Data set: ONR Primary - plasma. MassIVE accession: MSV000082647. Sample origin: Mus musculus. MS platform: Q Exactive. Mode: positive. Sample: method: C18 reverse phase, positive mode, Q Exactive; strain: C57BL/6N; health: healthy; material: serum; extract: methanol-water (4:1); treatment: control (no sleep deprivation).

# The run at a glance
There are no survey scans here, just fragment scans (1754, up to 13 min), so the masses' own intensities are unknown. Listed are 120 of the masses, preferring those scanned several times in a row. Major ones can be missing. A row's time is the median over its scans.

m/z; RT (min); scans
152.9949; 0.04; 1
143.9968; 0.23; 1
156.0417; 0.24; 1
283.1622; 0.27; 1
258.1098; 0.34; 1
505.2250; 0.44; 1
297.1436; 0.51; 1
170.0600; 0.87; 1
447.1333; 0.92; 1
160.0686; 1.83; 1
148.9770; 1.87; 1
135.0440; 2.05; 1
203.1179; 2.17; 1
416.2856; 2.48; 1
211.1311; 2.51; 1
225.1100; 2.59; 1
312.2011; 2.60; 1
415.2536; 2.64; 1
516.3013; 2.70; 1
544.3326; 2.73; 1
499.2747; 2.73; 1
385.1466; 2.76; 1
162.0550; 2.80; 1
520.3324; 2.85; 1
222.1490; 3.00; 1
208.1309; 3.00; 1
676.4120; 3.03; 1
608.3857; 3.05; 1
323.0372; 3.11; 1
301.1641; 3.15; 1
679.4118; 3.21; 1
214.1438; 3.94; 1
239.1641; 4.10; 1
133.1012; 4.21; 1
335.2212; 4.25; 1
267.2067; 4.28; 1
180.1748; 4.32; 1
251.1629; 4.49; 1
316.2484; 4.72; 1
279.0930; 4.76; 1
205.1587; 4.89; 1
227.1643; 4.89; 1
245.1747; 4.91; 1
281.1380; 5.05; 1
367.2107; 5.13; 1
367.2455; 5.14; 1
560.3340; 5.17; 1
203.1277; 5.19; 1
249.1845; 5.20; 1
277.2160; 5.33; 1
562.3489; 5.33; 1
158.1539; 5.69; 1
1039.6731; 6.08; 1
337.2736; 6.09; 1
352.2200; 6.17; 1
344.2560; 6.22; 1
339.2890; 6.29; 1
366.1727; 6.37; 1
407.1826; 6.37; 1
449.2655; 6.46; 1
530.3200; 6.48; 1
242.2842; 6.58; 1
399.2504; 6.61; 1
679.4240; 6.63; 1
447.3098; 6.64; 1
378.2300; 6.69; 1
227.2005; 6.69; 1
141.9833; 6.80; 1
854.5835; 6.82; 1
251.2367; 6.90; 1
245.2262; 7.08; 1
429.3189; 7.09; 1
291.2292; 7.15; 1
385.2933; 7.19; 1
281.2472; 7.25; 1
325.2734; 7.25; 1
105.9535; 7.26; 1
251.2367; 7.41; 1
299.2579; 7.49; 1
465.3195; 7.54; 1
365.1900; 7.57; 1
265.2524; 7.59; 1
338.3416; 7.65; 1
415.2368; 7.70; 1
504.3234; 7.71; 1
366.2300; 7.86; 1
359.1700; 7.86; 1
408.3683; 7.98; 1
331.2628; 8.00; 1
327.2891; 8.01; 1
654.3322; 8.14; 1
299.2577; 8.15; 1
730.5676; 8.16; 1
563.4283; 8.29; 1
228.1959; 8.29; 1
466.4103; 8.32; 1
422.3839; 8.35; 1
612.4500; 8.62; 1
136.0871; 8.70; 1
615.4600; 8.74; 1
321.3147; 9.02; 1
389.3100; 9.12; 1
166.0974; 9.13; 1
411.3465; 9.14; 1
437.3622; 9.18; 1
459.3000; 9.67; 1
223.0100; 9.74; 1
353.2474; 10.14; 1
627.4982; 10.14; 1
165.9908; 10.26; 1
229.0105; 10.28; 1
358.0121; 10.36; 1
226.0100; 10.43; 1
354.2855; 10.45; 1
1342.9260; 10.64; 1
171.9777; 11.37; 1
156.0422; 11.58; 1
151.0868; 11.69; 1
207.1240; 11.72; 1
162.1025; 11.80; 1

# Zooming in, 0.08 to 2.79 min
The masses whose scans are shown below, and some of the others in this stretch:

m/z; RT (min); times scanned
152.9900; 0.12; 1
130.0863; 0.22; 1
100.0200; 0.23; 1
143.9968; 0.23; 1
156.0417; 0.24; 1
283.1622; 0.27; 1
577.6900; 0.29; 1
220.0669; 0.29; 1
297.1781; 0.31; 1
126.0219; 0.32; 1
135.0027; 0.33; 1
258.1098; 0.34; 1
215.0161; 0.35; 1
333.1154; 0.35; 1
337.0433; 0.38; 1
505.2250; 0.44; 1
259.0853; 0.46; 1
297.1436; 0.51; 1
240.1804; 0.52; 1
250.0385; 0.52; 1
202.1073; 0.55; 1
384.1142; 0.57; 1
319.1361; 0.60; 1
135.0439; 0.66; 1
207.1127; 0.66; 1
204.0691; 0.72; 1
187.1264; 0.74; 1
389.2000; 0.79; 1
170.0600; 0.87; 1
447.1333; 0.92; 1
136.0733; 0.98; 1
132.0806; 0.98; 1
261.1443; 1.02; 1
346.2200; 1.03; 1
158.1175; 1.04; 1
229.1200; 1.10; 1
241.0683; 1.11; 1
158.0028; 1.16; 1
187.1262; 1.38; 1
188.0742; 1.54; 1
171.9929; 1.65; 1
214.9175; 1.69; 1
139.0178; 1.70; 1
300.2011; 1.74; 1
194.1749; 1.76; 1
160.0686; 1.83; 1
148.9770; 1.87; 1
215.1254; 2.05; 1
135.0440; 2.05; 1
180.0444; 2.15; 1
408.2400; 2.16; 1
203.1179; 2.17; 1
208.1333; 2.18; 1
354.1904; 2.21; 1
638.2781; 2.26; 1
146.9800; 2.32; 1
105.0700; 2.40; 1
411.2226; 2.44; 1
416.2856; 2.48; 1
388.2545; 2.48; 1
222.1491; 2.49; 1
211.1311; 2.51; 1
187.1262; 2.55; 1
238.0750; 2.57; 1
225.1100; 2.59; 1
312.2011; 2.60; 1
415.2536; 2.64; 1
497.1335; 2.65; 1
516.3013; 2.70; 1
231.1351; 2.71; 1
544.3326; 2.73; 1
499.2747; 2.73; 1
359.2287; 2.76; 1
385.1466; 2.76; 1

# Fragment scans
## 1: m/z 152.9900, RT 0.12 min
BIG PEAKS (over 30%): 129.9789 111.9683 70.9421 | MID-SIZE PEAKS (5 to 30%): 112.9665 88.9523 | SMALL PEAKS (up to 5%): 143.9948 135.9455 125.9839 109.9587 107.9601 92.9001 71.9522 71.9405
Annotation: Reads as inorganic or metal-containing ion.

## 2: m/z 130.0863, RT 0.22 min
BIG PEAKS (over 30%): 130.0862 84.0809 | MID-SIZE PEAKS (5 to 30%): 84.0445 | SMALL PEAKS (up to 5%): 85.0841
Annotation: [M+H]+ of C6H11NO2; best candidate, uncertain: Pipecolic acid, O=C(O)C1CCCCN1.
Peak formulas, by exact mass:
m/z 130.0862 precursor
m/z 84.0809 C5H10N+ (CH2O2 lost)
m/z 84.0445 C4H6NO+ (C2H6O lost)
Possible structures for C6H11NO2 [M+H]+ (probability):
Pipecolic acid, O=C(O)C1CCCCN1: 0.70
not listed: 0.30

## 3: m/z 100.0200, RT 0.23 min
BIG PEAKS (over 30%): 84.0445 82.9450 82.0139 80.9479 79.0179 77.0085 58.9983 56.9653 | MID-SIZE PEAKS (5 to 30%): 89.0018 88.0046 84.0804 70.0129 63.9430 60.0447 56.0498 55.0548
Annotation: Unassigned.

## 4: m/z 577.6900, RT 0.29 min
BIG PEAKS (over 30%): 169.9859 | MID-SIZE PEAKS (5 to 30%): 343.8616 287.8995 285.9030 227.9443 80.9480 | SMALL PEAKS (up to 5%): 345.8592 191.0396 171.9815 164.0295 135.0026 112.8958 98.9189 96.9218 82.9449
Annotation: Reads as inorganic or metal-containing ion.

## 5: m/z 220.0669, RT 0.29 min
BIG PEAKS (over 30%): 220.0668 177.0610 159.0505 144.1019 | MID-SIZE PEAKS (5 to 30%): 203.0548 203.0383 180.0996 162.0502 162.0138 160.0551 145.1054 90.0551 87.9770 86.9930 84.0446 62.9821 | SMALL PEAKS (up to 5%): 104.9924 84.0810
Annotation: Losses from the precursor: HNCO to 177.0610.

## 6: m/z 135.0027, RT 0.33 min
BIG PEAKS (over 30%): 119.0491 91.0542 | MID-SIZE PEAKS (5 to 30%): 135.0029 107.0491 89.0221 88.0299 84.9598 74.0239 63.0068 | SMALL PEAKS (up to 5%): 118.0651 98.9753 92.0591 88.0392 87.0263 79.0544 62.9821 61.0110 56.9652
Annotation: No confident match or formula.

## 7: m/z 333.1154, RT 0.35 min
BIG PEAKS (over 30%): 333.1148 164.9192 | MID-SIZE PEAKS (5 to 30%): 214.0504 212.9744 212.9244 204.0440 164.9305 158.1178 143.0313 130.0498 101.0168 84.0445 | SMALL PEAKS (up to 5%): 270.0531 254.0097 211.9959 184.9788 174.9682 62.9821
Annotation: Small ions: 158.1178 C8H16NO2+, 130.0498 C5H8NO3+, 84.0445 C4H6NO+. Commonly read as 84.0445 (glutamate or glutamine fragment), though other structures fit.

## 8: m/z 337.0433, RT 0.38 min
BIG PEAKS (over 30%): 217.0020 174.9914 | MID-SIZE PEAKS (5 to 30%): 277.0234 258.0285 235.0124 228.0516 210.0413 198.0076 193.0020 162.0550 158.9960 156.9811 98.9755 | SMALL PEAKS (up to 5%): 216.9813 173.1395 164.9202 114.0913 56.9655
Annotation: Losses from the precursor: C2H4O2 to 277.0234, C6H10O5 to 174.9914, C6H12O6 to 156.9811.

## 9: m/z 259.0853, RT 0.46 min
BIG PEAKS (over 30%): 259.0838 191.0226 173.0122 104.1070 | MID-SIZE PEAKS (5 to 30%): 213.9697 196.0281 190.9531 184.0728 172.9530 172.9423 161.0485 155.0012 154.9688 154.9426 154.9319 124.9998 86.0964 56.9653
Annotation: Losses from the precursor: C5H8 to 191.0226. Small ions: 104.1070 C5H14NO+, 86.0964 C5H12N+. Commonly read as 104.1070 (choline), though other structures fit.

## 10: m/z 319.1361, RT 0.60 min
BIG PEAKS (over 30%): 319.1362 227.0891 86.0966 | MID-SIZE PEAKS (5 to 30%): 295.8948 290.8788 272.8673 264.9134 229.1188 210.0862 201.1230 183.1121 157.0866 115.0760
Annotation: Small ions: 157.0866 C8H13O3+, 115.0760 C6H11O2+, 86.0966 C5H12N+. Commonly read as 86.0966 (leucine or isoleucine immonium), though other structures fit.

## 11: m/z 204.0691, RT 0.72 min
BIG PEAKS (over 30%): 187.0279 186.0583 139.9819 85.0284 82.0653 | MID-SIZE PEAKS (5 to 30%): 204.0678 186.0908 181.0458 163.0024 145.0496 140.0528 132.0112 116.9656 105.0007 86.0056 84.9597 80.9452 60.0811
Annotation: Losses from the precursor: H2O to 186.0583, CH2O2 + H2O to 140.0528. Small ions: 85.0284 C4H5O2+, 82.0653 C5H8N+, 60.0811 C3H10N+. Commonly read as 85.0284 (the acylcarnitine marker), though other structures fit.

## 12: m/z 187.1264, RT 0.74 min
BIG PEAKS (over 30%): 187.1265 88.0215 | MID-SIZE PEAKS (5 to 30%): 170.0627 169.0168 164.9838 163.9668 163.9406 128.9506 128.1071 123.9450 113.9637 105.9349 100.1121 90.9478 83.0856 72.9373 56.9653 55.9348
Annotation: Best ion formula, uncertain: C9H19N2S+. The call may need more than this one scan.

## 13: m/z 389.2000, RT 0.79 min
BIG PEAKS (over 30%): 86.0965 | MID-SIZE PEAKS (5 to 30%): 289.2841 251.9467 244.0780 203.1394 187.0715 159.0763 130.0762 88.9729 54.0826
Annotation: Small ions: 159.0763 C6H11N2O3+, 86.0965 C5H12N+. Commonly read as 86.0965 (leucine or isoleucine immonium), though other structures fit. Ranked ion formulas (unconfirmed): C14H30N4NaO7+, score 0.09.

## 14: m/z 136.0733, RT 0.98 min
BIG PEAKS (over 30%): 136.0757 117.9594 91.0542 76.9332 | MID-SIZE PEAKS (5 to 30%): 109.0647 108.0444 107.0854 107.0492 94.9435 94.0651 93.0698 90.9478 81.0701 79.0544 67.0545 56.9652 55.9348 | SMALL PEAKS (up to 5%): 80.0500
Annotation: The ion is C8H10NO+.

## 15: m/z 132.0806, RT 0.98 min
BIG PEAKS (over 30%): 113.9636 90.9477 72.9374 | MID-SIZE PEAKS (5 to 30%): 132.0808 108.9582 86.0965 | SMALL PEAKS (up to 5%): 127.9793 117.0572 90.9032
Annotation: Best ion formula, uncertain: C9H10N+. Some main peaks are unassigned, so the spectrum may be mixed.

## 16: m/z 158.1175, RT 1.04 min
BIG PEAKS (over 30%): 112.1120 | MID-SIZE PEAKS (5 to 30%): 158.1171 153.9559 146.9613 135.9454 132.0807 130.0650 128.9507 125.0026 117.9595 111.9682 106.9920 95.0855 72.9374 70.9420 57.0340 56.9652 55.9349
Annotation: C8H16NO2+; most likely C8H15NO2 as [M+H]+. No structure assigned.

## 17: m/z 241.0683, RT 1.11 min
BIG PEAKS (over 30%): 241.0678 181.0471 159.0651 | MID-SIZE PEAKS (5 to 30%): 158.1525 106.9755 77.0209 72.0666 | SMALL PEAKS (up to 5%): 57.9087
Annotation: [M+Na]+ of C9H14O6; best candidate, uncertain: triacetin, CC(=O)OCC(COC(C)=O)OC(C)=O.
Peak formulas, by exact mass:
m/z 241.0678 precursor
m/z 181.0471 C7H10NaO4+ (C2H4O2 lost)
m/z 159.0651 C7H11O4+ (C2H3NaO2 lost)
Possible structures for C9H14O6 [M+Na]+ (probability):
triacetin, CC(=O)OCC(COC(C)=O)OC(C)=O: 0.62
dimethyl 3-acetyloxypentanedioate, COC(=O)CC(CC(=O)OC)OC(C)=O: 0.04
not listed: 0.34

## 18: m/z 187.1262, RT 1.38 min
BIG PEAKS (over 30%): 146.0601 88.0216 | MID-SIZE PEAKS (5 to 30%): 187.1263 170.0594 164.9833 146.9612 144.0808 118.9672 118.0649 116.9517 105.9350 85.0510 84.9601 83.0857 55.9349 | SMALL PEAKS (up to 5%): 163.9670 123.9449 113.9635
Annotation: Best ion formula, uncertain: C9H19N2S+. The call may need more than this one scan. Some main peaks are unassigned, so the spectrum may be mixed.

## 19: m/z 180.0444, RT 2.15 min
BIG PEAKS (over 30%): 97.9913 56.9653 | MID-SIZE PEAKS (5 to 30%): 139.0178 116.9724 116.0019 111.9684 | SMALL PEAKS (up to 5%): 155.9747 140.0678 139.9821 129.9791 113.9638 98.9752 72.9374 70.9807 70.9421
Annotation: Probably not a sample metabolite as such: calcium adduct ion, CaC6H10N3O+.

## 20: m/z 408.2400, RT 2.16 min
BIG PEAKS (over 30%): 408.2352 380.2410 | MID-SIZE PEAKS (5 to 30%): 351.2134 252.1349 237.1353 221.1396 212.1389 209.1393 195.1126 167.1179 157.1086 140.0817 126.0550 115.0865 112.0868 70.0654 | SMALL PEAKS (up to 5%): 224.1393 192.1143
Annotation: Small ions: 167.1179 C9H15N2O+, 157.1086 C6H13N4O+, 140.0817 C6H10N3O+, 126.0550 C6H8NO2+, 115.0865 C5H11N2O+, 112.0868 C5H10N3+, 70.0654 C4H8N+. Commonly read as 70.0654 (proline immonium), though other structures fit.

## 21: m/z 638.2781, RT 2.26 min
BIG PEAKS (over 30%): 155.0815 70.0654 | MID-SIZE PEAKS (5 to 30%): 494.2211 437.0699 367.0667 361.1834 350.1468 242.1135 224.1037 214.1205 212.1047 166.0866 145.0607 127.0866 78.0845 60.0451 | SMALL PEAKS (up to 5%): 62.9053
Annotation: C27H40N7O11+; most likely C27H39N7O11 as [M+H]+. No structure assigned.
Peak formulas, by exact mass:
m/z 494.2211 C17H32N7O10+
m/z 437.0699 C15H13N6O10+
m/z 367.0667 C16H15O10+
m/z 361.1834 C13H25N6O6+
m/z 350.1468 C15H20N5O5+
m/z 242.1135 C10H16N3O4+
m/z 224.1037 C10H14N3O3+
m/z 166.0866 C9H12NO2+
m/z 155.0815 C7H11N2O2+
m/z 145.0607 C5H9N2O3+
m/z 127.0866 C6H11N2O+
m/z 70.0654 C4H8N+
m/z 60.0451 C2H6NO+

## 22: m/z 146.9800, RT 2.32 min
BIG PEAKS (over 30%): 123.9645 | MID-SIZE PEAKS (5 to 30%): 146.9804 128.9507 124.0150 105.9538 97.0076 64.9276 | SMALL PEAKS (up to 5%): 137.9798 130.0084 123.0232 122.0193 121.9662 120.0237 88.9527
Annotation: Reads as inorganic or metal-containing ion. This scan alone may not settle the call.

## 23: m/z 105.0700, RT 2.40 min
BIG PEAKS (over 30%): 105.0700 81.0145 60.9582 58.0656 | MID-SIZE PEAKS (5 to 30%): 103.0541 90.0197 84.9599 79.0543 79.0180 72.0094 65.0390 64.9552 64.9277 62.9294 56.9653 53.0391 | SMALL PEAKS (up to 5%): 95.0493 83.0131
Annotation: Best ion formula, uncertain: C8H9+. Possibly formed in the source. Some main peaks are unassigned, so the spectrum may be mixed.

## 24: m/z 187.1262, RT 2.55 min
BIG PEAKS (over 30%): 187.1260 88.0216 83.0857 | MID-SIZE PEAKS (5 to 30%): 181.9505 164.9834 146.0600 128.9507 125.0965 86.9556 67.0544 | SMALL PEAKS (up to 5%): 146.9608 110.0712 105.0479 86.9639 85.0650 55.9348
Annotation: [M+H]+ of C9H18N2S; best candidate, uncertain: 3-cyclohexyl-1,1-dimethylthiourea, CN(C)C(=S)NC1CCCCC1.
Peak formulas, by exact mass:
m/z 187.1260 precursor
m/z 105.0479 C3H9N2S+ (C6H10 lost)
m/z 88.0216 C3H6NS+ (C6H13N lost)
m/z 83.0857 C6H11+
m/z 67.0544 C5H7+
Possible structures for C9H18N2S [M+H]+ (probability):
3-cyclohexyl-1,1-dimethylthiourea, CN(C)C(=S)NC1CCCCC1: 0.51
not listed: 0.49

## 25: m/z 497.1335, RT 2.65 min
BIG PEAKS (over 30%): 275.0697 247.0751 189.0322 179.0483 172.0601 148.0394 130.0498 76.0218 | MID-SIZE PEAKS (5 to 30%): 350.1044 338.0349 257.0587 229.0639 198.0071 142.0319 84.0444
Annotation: C20H25N4O9S+; most likely C20H24N4O9S as [M+H]+. No structure assigned. Likely class: Carboxylic acids and derivatives.
Peak formulas, by exact mass:
m/z 198.0071 C4H8NO6S+
m/z 172.0601 C7H10NO4+
m/z 148.0394 C8H6NO2+
m/z 142.0319 C6H8NOS+
m/z 130.0498 C5H8NO3+
m/z 84.0444 C4H6NO+
m/z 76.0218 C2H6NS+

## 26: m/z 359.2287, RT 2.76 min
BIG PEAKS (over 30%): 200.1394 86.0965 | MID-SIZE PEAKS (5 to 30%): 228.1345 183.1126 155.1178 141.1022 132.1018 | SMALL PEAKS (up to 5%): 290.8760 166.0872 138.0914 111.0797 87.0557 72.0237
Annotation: Tentatively Asn-Leu-Ile, CCC(C)C(NC(=O)C(CC(C)C)NC(=O)C(N)CC(N)=O)C(=O)O or a related isomer (C16H30N4O5, [M+H]+). Likely class: Polypeptides.
Peak formulas, by exact mass:
m/z 228.1345 C10H18N3O3+
m/z 200.1394 C9H18N3O2+
m/z 183.1126 C9H15N2O2+
m/z 166.0872 C9H12NO2+
m/z 155.1178 C8H15N2O+
m/z 141.1022 C7H13N2O+
m/z 132.1018 C6H14NO2+
m/z 86.0965 C5H12N+

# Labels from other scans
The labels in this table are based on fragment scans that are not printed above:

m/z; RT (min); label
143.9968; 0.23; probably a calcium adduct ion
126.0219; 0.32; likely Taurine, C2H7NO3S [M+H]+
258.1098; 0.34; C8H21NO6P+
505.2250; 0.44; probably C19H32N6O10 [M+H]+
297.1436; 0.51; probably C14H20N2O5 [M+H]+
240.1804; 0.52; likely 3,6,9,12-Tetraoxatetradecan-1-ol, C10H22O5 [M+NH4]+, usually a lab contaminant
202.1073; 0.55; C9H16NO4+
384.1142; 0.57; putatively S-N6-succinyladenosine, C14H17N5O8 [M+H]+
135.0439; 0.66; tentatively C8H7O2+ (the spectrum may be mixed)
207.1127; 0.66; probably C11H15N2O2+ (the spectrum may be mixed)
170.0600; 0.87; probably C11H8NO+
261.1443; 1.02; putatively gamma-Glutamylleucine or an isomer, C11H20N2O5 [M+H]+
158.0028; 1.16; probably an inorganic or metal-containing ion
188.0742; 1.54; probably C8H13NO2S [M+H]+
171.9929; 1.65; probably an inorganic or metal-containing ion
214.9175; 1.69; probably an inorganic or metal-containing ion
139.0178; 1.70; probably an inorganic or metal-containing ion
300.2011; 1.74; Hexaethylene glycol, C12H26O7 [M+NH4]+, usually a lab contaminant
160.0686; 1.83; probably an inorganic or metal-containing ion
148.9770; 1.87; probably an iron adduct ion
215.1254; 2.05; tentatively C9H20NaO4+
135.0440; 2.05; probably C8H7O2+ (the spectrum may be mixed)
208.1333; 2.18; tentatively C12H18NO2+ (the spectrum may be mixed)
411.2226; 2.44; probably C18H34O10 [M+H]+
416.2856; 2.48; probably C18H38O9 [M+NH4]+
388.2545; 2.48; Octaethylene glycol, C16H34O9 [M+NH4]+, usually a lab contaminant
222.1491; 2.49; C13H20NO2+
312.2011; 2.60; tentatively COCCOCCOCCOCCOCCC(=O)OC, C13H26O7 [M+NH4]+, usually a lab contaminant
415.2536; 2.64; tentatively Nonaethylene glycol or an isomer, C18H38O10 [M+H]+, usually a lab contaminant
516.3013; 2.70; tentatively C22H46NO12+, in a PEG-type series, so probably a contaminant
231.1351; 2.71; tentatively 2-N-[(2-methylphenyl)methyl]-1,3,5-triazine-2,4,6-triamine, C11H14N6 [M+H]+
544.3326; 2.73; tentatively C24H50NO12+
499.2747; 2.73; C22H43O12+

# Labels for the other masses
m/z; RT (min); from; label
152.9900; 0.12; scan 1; probably an inorganic or metal-containing ion
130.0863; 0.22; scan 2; tentatively Pipecolic acid, C6H11NO2 [M+H]+
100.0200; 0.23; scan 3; unassigned
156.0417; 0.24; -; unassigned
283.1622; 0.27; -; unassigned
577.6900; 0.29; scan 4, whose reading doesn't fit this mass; unassigned
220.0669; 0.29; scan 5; unassigned
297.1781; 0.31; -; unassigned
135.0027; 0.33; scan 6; unassigned
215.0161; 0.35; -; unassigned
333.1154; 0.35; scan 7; unassigned
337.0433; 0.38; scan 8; unassigned
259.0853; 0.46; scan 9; unassigned
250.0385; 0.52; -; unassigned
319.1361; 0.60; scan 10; unassigned
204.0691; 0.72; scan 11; unassigned
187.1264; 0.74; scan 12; tentatively C9H19N2S+
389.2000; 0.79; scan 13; unassigned
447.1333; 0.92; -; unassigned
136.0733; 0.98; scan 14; probably C8H10NO+
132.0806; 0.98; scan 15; tentatively C9H10N+ (the spectrum may be mixed)
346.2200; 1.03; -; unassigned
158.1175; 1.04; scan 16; probably C8H15NO2 [M+H]+
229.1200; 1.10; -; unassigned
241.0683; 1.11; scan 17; tentatively triacetin, C9H14O6 [M+Na]+
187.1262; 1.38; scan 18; tentatively C9H19N2S+ (the spectrum may be mixed)
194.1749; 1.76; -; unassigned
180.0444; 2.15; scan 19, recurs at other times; probably a calcium adduct ion (perhaps background, or a peak's tail)
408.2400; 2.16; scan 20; unassigned
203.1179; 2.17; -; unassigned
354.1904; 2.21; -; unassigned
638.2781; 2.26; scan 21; probably C27H39N7O11 [M+H]+
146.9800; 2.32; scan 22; probably an inorganic or metal-containing ion
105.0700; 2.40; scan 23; tentatively C8H9+ (the spectrum may be mixed)
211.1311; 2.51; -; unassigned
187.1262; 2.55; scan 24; tentatively 3-cyclohexyl-1,1-dimethylthiourea, C9H18N2S [M+H]+
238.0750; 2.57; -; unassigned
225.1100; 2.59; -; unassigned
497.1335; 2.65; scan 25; probably C20H24N4O9S [M+H]+
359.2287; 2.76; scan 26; tentatively Asn-Leu-Ile or an isomer, C16H30N4O5 [M+H]+
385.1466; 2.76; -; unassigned